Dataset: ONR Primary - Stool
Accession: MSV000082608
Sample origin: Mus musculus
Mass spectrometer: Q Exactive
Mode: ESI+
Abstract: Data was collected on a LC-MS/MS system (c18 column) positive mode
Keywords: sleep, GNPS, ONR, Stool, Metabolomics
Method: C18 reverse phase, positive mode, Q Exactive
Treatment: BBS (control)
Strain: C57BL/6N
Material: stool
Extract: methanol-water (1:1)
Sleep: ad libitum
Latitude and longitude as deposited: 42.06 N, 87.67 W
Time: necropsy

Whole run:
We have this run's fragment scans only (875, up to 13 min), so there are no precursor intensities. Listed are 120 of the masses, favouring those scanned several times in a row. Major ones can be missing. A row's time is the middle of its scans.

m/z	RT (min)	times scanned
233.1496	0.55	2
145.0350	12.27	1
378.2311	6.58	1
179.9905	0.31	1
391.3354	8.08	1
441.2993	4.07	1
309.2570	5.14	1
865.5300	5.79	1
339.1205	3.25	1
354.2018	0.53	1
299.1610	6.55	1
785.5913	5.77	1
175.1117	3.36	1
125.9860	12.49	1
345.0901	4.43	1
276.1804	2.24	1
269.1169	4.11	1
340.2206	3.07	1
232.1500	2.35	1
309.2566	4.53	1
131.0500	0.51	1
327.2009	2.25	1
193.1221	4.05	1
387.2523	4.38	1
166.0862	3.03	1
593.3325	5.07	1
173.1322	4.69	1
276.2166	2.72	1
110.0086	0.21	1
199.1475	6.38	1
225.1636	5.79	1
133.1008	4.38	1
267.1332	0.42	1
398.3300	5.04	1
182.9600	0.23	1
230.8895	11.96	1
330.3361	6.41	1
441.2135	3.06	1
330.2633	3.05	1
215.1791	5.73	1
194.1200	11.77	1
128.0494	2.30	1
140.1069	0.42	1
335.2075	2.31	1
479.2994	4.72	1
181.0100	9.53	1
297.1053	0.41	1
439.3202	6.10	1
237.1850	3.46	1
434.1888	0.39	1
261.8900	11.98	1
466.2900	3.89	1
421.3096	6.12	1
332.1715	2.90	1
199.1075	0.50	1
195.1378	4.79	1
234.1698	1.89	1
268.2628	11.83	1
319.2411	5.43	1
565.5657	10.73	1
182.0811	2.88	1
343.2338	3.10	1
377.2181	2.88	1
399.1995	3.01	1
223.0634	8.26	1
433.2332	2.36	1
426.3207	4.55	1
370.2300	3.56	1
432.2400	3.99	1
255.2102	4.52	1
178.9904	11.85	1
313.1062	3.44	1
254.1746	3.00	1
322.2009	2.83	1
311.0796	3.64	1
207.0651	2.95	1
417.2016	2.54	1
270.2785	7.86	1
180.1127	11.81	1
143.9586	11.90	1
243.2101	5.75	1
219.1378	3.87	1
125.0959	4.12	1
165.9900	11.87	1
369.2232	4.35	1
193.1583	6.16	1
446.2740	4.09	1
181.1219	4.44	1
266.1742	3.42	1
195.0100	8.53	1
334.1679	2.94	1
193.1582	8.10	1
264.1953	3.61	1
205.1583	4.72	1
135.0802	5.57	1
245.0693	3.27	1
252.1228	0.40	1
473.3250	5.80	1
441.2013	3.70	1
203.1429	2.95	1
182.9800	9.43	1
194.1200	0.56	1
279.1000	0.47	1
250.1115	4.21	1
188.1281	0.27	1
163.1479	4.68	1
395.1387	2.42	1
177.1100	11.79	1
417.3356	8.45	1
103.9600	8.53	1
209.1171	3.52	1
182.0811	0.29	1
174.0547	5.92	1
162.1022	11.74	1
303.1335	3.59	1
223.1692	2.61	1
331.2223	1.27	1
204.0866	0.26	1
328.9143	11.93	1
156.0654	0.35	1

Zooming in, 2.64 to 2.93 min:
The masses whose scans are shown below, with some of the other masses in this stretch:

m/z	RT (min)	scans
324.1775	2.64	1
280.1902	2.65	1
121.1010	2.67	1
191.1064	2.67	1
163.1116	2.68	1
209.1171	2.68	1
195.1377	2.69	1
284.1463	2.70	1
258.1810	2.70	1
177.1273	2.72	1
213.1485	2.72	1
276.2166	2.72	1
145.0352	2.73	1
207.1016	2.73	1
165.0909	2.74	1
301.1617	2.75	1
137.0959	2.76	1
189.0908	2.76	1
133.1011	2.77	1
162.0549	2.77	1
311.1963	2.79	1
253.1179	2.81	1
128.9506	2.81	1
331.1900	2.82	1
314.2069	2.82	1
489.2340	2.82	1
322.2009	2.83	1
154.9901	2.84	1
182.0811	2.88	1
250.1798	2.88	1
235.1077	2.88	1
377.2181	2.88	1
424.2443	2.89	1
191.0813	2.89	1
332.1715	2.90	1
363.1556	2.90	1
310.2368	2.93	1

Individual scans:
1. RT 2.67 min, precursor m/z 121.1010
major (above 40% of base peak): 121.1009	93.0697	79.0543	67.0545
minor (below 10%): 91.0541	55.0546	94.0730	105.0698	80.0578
Ion formula C9H13+; adduct and structure open. Possibly formed in the source.
Peak formulas, by exact mass: 121.1009 = C9H13+ precursor; 93.0697 = C7H9+ (loss of C2H4); 91.0541 = C7H7+ (loss of C2H6); 79.0543 = C6H7+ (loss of C3H6); 67.0545 = C5H7+ (loss of C4H6); 55.0546 = C4H7+ (loss of C5H6)

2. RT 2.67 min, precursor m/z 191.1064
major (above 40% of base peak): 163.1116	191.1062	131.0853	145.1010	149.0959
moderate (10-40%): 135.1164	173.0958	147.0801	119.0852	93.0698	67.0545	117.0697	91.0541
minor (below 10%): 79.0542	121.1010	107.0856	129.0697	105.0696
Ion formula C12H15O2+; adduct and structure open.
Peak formulas, by exact mass: 191.1062 = C12H15O2+ precursor; 173.0958 = C12H13O+ (loss of H2O); 163.1116 = C11H15O+ (loss of CO); 149.0959 = C10H13O+ (loss of C2H2O); 147.0801 = C10H11O+ (loss of C2H4O); 145.1010 = C11H13+ (loss of CH2O2); 135.1164 = C10H15+ (loss of C2O2); 131.0853 = C10H11+ (loss of C2H4O2); 129.0697 = C10H9+ (loss of C2H6O2); 121.1010 = C9H13+ (loss of C3H2O2); 119.0852 = C9H11+ (loss of C3H4O2); 117.0697 = C9H9+ (loss of C3H6O2); 107.0856 = C8H11+ (loss of C4H4O2); 105.0696 = C8H9+ (loss of C4H6O2); 93.0698 = C7H9+ (loss of C5H6O2); 91.0541 = C7H7+ (loss of C5H8O2); 79.0542 = C6H7+ (loss of C6H8O2); 67.0545 = C5H7+ (loss of C7H8O2)

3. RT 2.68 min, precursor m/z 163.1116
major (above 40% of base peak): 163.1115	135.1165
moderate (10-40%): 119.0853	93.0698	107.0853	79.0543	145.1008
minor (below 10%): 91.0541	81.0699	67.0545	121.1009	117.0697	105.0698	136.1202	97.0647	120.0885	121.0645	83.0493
Ion formula C11H15O+; adduct and structure open.
Peak formulas, by exact mass: 163.1115 = C11H15O+ precursor; 145.1008 = C11H13+ (loss of H2O); 135.1165 = C10H15+ (loss of CO); 121.1009 = C9H13+ (loss of C2H2O); 121.0645 = C8H9O+ (loss of C3H6); 119.0853 = C9H11+ (loss of C2H4O); 117.0697 = C9H9+ (loss of C2H6O); 107.0853 = C8H11+ (loss of C3H4O); 105.0698 = C8H9+ (loss of C3H6O); 97.0647 = C6H9O+ (loss of C5H6); 93.0698 = C7H9+ (loss of C4H6O); 91.0541 = C7H7+ (loss of C4H8O); 81.0699 = C6H9+ (loss of C5H6O); 79.0543 = C6H7+ (loss of C5H8O); 67.0545 = C5H7+ (loss of C6H8O)

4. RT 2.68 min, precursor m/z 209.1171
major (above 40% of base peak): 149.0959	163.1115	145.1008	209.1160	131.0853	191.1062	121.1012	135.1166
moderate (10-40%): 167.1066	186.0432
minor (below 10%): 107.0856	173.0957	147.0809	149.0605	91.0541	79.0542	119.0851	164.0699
[M+H-H2O]+ of C12H18O4; a weak lead is 12-hydroxyjasmonic acid, O=C(O)CC1CCC(=O)C1CC=CCCO or something close to it.
Ranked candidates for C12H18O4 [M+H-H2O]+: 12-hydroxyjasmonic acid, O=C(O)CC1CCC(=O)C1CC=CCCO 0.22; 4'-hydroxyjasmonic acid, CC(O)C=CCC1C(=O)CCC1CC(=O)O 0.06; other 0.72
Peak formulas, by exact mass: 209.1160 = C12H17O3+ precursor; 191.1062 = C12H15O2+ (loss of H2O); 173.0957 = C12H13O+ (loss of 2 H2O); 167.1066 = C10H15O2+ (loss of C2H2O); 163.1115 = C11H15O+ (loss of CH2O2); 149.0959 = C10H13O+ (loss of C2H4O2); 149.0605 = C9H9O2+ (loss of C3H8O); 147.0809 = C10H11O+ (loss of C2H6O2); 145.1008 = C11H13+ (loss of CH2O2 + H2O); 135.1166 = C10H15+ (loss of C2H2O3); 131.0853 = C10H11+ (loss of C2H6O3); 121.1012 = C9H13+ (loss of C3H4O3); 119.0851 = C9H11+ (loss of C3H6O3); 107.0856 = C8H11+ (loss of C4H6O3); 91.0541 = C7H7+ (loss of C5H10O3); 79.0542 = C6H7+ (loss of C6H10O3)

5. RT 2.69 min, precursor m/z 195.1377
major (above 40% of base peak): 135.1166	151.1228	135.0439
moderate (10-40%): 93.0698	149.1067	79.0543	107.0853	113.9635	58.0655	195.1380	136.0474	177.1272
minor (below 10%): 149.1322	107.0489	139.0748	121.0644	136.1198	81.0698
C12H19O2+; most likely C12H18O2 as [M+H]+. No structure assigned.
Ranked candidates: C=C(C)C1CC=C(C)C(OC(C)=O)C1 as [M+H]+ 0.34; cucurbic acid, CCC=CCC1C(O)CCC1CC(=O)O as [M+H-H2O]+ 0.04; other 0.62
Peak formulas, by exact mass: 195.1380 = C12H19O2+ precursor; 177.1272 = C12H17O+ (loss of H2O); 149.1322 = C11H17+ (loss of CH2O2); 139.0748 = C8H11O2+ (loss of C4H8); 135.1166 = C10H15+ (loss of C2H4O2); 121.0644 = C8H9O+ (loss of C4H10O); 107.0853 = C8H11+ (loss of C4H8O2); 107.0489 = C7H7O+ (loss of C5H12O); 93.0698 = C7H9+ (loss of C5H10O2); 81.0698 = C6H9+ (loss of C6H10O2); 79.0543 = C6H7+ (loss of C6H12O2)

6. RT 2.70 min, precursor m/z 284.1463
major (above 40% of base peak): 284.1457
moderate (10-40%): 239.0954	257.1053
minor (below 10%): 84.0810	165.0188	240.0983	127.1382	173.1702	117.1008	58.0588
Tentative composition C12H23NNaO5+. Another ion of the same compound would help confirm this.

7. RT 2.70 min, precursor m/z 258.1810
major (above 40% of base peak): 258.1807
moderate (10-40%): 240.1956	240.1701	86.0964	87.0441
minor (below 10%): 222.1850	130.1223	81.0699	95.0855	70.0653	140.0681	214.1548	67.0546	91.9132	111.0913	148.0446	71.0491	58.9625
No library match. Formula: undetermined. Losses from the precursor: H2O to 240.1701. By mass alone: 95.0855 C7H11+, 87.0441 C4H7O2+, 86.0964 C5H12N+, 81.0699 C6H9+, 70.0653 C4H8N+. Often a marker: 86.0964 (leucine or isoleucine immonium); isomers are possible.

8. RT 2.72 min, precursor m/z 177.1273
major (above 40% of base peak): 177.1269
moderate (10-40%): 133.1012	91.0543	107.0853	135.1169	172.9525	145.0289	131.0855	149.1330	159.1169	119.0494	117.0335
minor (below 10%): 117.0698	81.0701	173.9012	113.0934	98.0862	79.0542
Elutes with scan 5, and together they fit one molecule, C12H18O2, as [M+H]+ there and [M+H-H2O]+ here. The ion is then C12H17O+.
Peak formulas, by exact mass: 177.1269 = C12H17O+ precursor; 159.1169 = C12H15+ (loss of H2O); 149.1330 = C11H17+ (loss of CO); 135.1169 = C10H15+ (loss of C2H2O); 133.1012 = C10H13+ (loss of C2H4O); 131.0855 = C10H11+ (loss of C2H6O); 119.0494 = C8H7O+ (loss of C4H10); 117.0698 = C9H9+ (loss of C3H8O); 107.0853 = C8H11+ (loss of C4H6O); 91.0543 = C7H7+ (loss of C5H10O); 81.0701 = C6H9+ (loss of C6H8O); 79.0542 = C6H7+ (loss of C6H10O)

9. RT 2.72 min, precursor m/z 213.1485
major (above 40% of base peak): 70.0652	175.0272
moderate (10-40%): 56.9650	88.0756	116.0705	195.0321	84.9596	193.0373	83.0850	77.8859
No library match. Formula: undetermined. By mass alone: 83.0850 C6H11+.

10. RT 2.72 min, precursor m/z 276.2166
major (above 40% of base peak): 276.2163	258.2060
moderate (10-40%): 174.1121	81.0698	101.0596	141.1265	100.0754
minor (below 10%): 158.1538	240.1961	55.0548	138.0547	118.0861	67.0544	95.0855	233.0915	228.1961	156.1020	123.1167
C14H30NO4+; most likely C14H29NO4 as [M+H]+. No structure assigned.
Peak formulas, by exact mass: 276.2163 = C14H30NO4+ precursor; 258.2060 = C14H28NO3+ (loss of H2O); 240.1961 = C14H26NO2+ (loss of 2 H2O); 228.1961 = C13H26NO2+ (loss of CH4O2); 174.1121 = C8H16NO3+ (loss of C6H14O); 158.1538 = C9H20NO+ (loss of C5H10O3); 141.1265 = C9H17O+ (loss of C5H13NO3); 123.1167 = C9H15+; 118.0861 = C5H12NO2+ (loss of C9H18O2); 101.0596 = C5H9O2+ (loss of C9H21NO2); 100.0754 = C5H10NO+ (loss of C9H20O3); 95.0855 = C7H11+; 81.0698 = C6H9+; 67.0544 = C5H7+; 55.0548 = C4H7+

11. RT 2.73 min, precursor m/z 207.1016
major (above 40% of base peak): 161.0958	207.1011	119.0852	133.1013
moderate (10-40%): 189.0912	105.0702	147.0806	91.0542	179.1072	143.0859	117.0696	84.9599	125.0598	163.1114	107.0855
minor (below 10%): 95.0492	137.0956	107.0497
Ion formula C12H15O3+; adduct and structure open.
Peak formulas, by exact mass: 207.1011 = C12H15O3+ precursor; 189.0912 = C12H13O2+ (loss of H2O); 179.1072 = C11H15O2+ (loss of CO); 163.1114 = C11H15O+ (loss of CO2); 161.0958 = C11H13O+ (loss of CH2O2); 147.0806 = C10H11O+ (loss of C2H4O2); 143.0859 = C11H11+ (loss of CH2O2 + H2O); 137.0956 = C9H13O+ (loss of C3H2O2); 133.1013 = C10H13+ (loss of C2H2O3); 125.0598 = C7H9O2+ (loss of C5H6O); 119.0852 = C9H11+ (loss of C3H4O3); 117.0696 = C9H9+ (loss of C3H6O3); 107.0855 = C8H11+ (loss of C4H4O3); 107.0497 = C7H7O+ (loss of C5H8O2); 105.0702 = C8H9+ (loss of C4H6O3); 95.0492 = C6H7O+ (loss of C6H8O2); 91.0542 = C7H7+ (loss of C5H8O3)

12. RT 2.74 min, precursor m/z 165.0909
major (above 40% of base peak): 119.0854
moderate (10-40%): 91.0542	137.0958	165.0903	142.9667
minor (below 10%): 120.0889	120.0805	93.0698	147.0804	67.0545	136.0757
Ion formula C10H13O2+; adduct and structure open.
Peak formulas, by exact mass: 165.0903 = C10H13O2+ precursor; 137.0958 = C9H13O+ (loss of CO); 119.0854 = C9H11+ (loss of CH2O2); 93.0698 = C7H9+ (loss of C3H4O2); 91.0542 = C7H7+ (loss of C3H6O2)

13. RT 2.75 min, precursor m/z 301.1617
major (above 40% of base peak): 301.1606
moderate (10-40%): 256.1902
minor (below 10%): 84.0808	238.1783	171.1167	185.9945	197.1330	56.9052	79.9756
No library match. Formula: undetermined. By mass alone: 171.1167 C13H15+, 84.0808 C5H10N+. Often a marker: 84.0808 (lysine or pipecolate immonium); isomers are possible.

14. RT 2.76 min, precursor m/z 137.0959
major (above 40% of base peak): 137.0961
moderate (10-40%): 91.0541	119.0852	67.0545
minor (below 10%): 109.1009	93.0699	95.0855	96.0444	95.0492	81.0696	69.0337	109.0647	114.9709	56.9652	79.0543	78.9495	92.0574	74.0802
Ion formula C9H13O+; adduct and structure open.
Peak formulas, by exact mass: 137.0961 = C9H13O+ precursor; 119.0852 = C9H11+ (loss of H2O); 109.1009 = C8H13+ (loss of CO); 109.0647 = C7H9O+ (loss of C2H4); 95.0855 = C7H11+ (loss of C2H2O); 95.0492 = C6H7O+ (loss of C3H6); 93.0699 = C7H9+ (loss of C2H4O); 91.0541 = C7H7+ (loss of C2H6O); 81.0696 = C6H9+ (loss of C3H4O); 79.0543 = C6H7+ (loss of C3H6O); 69.0337 = C4H5O+ (loss of C5H8); 67.0545 = C5H7+ (loss of C4H6O)

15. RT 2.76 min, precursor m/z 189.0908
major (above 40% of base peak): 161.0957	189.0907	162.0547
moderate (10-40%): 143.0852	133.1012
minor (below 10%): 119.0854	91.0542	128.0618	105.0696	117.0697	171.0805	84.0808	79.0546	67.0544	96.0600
Ion formula C12H13O2+; adduct and structure open.
Ranked candidates for C12H14O3 [M+H-H2O]+: 7-(5-oxocyclopenten-1-yl)hept-5-ynoic acid, O=C(O)CCCC#CCC1=CCCC1=O 0.07; 9-butylidene-8,10-dioxatricyclo[4.3.1.01,6]dec-4-en-7-one, CCCC=C1OC(=O)C23C=CCCC12O3 0.03; other 0.90
Peak formulas, by exact mass: 189.0907 = C12H13O2+ precursor; 171.0805 = C12H11O+ (loss of H2O); 161.0957 = C11H13O+ (loss of CO); 143.0852 = C11H11+ (loss of CH2O2); 133.1012 = C10H13+ (loss of C2O2); 119.0854 = C9H11+ (loss of C3H2O2); 117.0697 = C9H9+ (loss of C3H4O2); 105.0696 = C8H9+ (loss of C4H4O2); 91.0542 = C7H7+ (loss of C5H6O2); 79.0546 = C6H7+ (loss of C6H6O2); 67.0544 = C5H7+ (loss of C7H6O2)

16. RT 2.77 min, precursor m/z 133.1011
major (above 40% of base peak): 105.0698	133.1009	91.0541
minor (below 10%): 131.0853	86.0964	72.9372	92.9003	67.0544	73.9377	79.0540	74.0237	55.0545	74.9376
Ion formula C10H13+; adduct and structure open.
Peak formulas, by exact mass: 133.1009 = C10H13+ precursor; 105.0698 = C8H9+ (loss of C2H4); 91.0541 = C7H7+ (loss of C3H6); 67.0544 = C5H7+ (loss of C5H6)

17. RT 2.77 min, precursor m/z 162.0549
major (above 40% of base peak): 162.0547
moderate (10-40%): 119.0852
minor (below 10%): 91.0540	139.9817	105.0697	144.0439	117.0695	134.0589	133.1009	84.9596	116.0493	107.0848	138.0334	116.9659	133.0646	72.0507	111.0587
C9H8NO2+; most likely C9H7NO2 as [M+H]+. No structure assigned.

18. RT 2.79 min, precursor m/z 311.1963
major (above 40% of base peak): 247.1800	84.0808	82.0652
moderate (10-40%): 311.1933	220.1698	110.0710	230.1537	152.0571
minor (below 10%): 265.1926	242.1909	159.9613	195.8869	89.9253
Formula only (level 4): C16H26N2O4, [M+H]+.
Peak formulas, by exact mass: 311.1933 = C16H27N2O4+ precursor; 247.1800 = C15H23N2O+ (loss of CH2O2 + H2O); 230.1537 = C15H20NO+; 220.1698 = C14H22NO+ (loss of C2H5NO3); 152.0571 = C7H8N2O2+•; 84.0808 = C5H10N+; 82.0652 = C5H8N+

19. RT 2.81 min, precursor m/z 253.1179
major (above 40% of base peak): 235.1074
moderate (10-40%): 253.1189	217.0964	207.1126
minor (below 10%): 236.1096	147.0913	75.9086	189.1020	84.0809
C12H17N2O4+; most likely C12H16N2O4 as [M+H]+. No structure assigned.
Ranked candidates for C12H16N2O4 [M+H]+: 3-ethyl-2,5-pyrazinedipropanoic acid, CCc1nc(CCC(=O)O)cnc1CCC(=O)O 0.32; Cc1nc(CCC(=O)O)c(C)nc1CCC(=O)O 0.13; OCC1Cc2nc3c(nc2CO1)C(CO)OCC3 0.05; other 0.50
Peak formulas, by exact mass: 253.1189 = C12H17N2O4+ precursor; 235.1074 = C12H15N2O3+ (loss of H2O); 217.0964 = C12H13N2O2+ (loss of 2 H2O); 207.1126 = C11H15N2O2+ (loss of CH2O2)

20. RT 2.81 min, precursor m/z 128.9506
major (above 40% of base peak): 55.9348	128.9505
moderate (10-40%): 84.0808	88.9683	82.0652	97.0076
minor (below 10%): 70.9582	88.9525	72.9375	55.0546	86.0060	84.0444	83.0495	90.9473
Likely inorganic or metal-containing ion.

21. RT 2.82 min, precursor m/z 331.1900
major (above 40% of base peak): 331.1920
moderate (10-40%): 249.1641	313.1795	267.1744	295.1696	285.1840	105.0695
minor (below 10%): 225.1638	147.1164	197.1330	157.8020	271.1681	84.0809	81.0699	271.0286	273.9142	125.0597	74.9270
Level 4: C20H26O4 | [M+H]+.
Peak formulas, by exact mass: 331.1920 = C20H27O4+ precursor; 313.1795 = C20H25O3+ (loss of H2O); 295.1696 = C20H23O2+ (loss of 2 H2O); 285.1840 = C19H25O2+ (loss of CH2O2); 271.1681 = C18H23O2+ (loss of C2H4O2); 267.1744 = C19H23O+ (loss of CH2O2 + H2O); 249.1641 = C19H21+; 225.1638 = C17H21+ (loss of C3H6O4); 197.1330 = C15H17+ (loss of C5H10O4); 147.1164 = C11H15+ (loss of C9H12O4); 125.0597 = C7H9O2+; 105.0695 = C8H9+; 81.0699 = C6H9+

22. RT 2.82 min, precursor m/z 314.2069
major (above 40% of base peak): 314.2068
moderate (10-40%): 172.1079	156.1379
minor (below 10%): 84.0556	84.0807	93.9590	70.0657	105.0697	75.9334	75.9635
Tentatively CC(C)=CCCC(C(=O)O)C1CN(CC(O)CCO)C(=N)N1 (C15H27N3O4, [M+H]+).
Ranked candidates for C15H27N3O4 [M+H]+: CC(C)=CCCC(C(=O)O)C1CN(CC(O)CCO)C(=N)N1 0.51; other 0.49
Peak formulas, by exact mass: 314.2068 = C15H28N3O4+ precursor; 172.1079 = C7H14N3O2+ (loss of C8H14O2); 156.1379 = C9H18NO+ (loss of C6H10N2O3); 84.0807 = C5H10N+; 84.0556 = C3H6N3+

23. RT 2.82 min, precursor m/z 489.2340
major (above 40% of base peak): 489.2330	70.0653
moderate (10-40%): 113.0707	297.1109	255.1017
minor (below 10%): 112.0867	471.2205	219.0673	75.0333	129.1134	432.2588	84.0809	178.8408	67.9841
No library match. Candidate ion formulas, none certain: C24H33N4O7+, score 0.34. By mass alone: 129.1134 C5H13N4+, 113.0707 C5H9N2O+, 112.0867 C5H10N3+, 84.0809 C5H10N+, 70.0653 C4H8N+. Often a marker: 70.0653 (proline immonium); isomers are possible.

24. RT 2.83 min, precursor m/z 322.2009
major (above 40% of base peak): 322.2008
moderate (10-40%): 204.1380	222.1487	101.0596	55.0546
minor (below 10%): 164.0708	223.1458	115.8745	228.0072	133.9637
Ion formula C18H28NO4+; adduct and structure open.
Peak formulas, by exact mass: 322.2008 = C18H28NO4+ precursor; 222.1487 = C13H20NO2+ (loss of C5H8O2); 204.1380 = C13H18NO+ (loss of C5H10O3); 164.0708 = C9H10NO2+ (loss of C9H18O2); 101.0596 = C5H9O2+; 55.0546 = C4H7+

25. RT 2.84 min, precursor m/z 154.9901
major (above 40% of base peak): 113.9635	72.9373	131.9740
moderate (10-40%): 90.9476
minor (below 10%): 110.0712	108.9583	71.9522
Likely inorganic or metal-containing ion.

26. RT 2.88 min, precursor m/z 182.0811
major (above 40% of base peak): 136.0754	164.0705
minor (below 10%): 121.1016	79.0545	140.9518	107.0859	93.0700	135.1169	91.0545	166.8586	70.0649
Ion formula C9H12NO3+; adduct and structure open. Possibly formed in the source.
Peak formulas, by exact mass: 164.0705 = C9H10NO2+ (loss of H2O); 136.0754 = C8H10NO+ (loss of CH2O2); 107.0859 = C8H11+ (loss of CHNO3); 93.0700 = C7H9+ (loss of C2H3NO3); 91.0545 = C7H7+ (loss of C2H5NO3); 79.0545 = C6H7+ (loss of C3H5NO3)

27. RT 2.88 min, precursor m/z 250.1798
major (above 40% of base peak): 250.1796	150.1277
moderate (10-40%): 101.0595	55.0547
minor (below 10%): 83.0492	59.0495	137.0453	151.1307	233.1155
Ion formula C15H24NO2+; adduct and structure open.
Peak formulas, by exact mass: 250.1796 = C15H24NO2+ precursor; 150.1277 = C10H16N+ (loss of C5H8O2); 101.0595 = C5H9O2+ (loss of C10H15N); 83.0492 = C5H7O+ (loss of C10H17NO); 59.0495 = C3H7O+ (loss of C12H17NO); 55.0547 = C4H7+ (loss of C11H17NO2)

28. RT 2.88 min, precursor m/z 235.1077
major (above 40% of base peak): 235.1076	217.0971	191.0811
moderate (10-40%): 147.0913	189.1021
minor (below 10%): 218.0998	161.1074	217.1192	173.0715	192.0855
Comes out with scan 19, and the two masses fit one molecule, C12H16N2O4, as [M+H]+ there and [M+H-H2O]+ here. Going by this scan only: Tentatively 4-(2-hydroxyethyl)-6,7-dimethyl-1H-quinoxaline-2,3-dione, Cc1cc2[nH]c(=O)c(=O)n(CCO)c2cc1C (C12H14N2O3, [M+H]+).
Ranked candidates for C12H14N2O3 [M+H]+: 4-(2-hydroxyethyl)-6,7-dimethyl-1H-quinoxaline-2,3-dione, Cc1cc2[nH]c(=O)c(=O)n(CCO)c2cc1C 0.56; other 0.44
Peak formulas, by exact mass: 235.1076 = C12H15N2O3+ precursor; 217.0971 = C12H13N2O2+ (loss of H2O); 191.0811 = C10H11N2O2+ (loss of C2H4O); 189.1021 = C11H13N2O+ (loss of CH2O2); 147.0913 = C9H11N2+ (loss of C3H4O3)

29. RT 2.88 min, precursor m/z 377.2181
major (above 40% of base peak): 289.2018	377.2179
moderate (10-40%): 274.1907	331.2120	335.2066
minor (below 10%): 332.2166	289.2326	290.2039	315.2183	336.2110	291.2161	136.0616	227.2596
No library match. Candidate ion formulas, none certain: C19H29N4O4+, score 0.59. If right, neutral C19H28N4O4, [M+H]+. If C19H29N4O4+: peaks explained: 335.2066 C17H27N4O3+, 331.2120 C18H27N4O2+, 315.2183 C18H27N4O+, 291.2161 C16H27N4O+, 289.2018 C16H25N4O+, 274.1907 C16H24N3O+. Losses from the precursor: C2H2O to 335.2066, CH2O2 to 331.2120.

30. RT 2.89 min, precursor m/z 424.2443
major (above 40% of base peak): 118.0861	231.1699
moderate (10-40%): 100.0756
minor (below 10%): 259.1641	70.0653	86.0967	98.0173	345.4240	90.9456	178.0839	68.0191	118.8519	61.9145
C21H34N3O6+; most likely C21H33N3O6 as [M+H]+. No structure assigned.
Peak formulas, by exact mass: 259.1641 = C12H23N2O4+ (loss of C9H11NO2); 231.1699 = C11H23N2O3+ (loss of C10H11NO3); 118.0861 = C5H12NO2+; 100.0756 = C5H10NO+; 86.0967 = C5H12N+; 70.0653 = C4H8N+

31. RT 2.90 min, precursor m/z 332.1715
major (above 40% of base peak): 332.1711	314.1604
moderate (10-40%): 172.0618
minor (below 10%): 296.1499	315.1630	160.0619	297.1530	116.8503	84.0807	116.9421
Level 4: C16H21N5O3 | [M+H]+.
Peak formulas, by exact mass: 332.1711 = C16H22N5O3+ precursor; 314.1604 = C16H20N5O2+ (loss of H2O); 296.1499 = C16H18N5O+ (loss of 2 H2O); 172.0618 = C8H6N5+ (loss of C8H16O3); 160.0619 = C7H6N5+ (loss of C9H16O3)

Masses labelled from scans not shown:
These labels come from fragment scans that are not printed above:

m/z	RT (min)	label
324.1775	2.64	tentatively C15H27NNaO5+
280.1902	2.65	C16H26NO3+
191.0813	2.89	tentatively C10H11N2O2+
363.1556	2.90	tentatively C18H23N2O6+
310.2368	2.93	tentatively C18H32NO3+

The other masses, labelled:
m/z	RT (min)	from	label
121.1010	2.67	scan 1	C9H13+
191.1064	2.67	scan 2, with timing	probably [M+H-2H2O]+ of the molecule that gives 209.1171 (tentatively 12-hydroxyjasmonic acid or an isomer)
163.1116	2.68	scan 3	C11H15O+
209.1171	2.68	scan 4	tentatively 12-hydroxyjasmonic acid or an isomer, C12H18O4 [M+H-H2O]+
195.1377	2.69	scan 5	probably C12H18O2 [M+H]+
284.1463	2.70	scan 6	tentatively C12H23NNaO5+
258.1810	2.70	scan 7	unlabelled
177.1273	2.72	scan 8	probably C12H17O+
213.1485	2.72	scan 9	unlabelled
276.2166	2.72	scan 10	probably C14H29NO4 [M+H]+
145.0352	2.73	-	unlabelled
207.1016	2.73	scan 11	C12H15O3+
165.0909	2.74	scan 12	C10H13O2+
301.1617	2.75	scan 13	unlabelled
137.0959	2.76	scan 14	C9H13O+
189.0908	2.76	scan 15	C12H13O2+
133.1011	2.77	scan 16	C10H13+
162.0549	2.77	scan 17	probably C9H7NO2 [M+H]+
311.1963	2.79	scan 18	probably C16H26N2O4 [M+H]+
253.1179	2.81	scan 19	probably C12H16N2O4 [M+H]+
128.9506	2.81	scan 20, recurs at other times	probably an inorganic or metal-containing ion (perhaps background, or a peak's tail)
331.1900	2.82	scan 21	probably C20H26O4 [M+H]+
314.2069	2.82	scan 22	tentatively CC(C)=CCCC(C(=O)O)C1CN(CC(O)CCO)C(=N)N1, C15H27N3O4 [M+H]+
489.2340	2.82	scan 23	unlabelled
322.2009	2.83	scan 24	C18H28NO4+
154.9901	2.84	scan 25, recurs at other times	probably an inorganic or metal-containing ion (perhaps background, or a peak's tail)
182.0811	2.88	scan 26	C9H12NO3+
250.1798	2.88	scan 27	C15H24NO2+
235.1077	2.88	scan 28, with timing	tentatively 4-(2-hydroxyethyl)-6,7-dimethyl-1H-quinoxaline-2,3-dione, C12H14N2O3 [M+H]+, though it may just be [M+H-H2O]+ of the molecule that gives 253.1179 (C12H16N2O4)
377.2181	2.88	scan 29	unlabelled
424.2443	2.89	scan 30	probably C21H33N3O6 [M+H]+
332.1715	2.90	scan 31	probably C16H21N5O3 [M+H]+

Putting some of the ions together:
- At 2.68 min, 2 masses probably come from one molecule, tentatively 12-hydroxyjasmonic acid or an isomer (C12H18O4): 209.1171 [M+H-H2O]+ and 191.1064 [M+H-2H2O]+.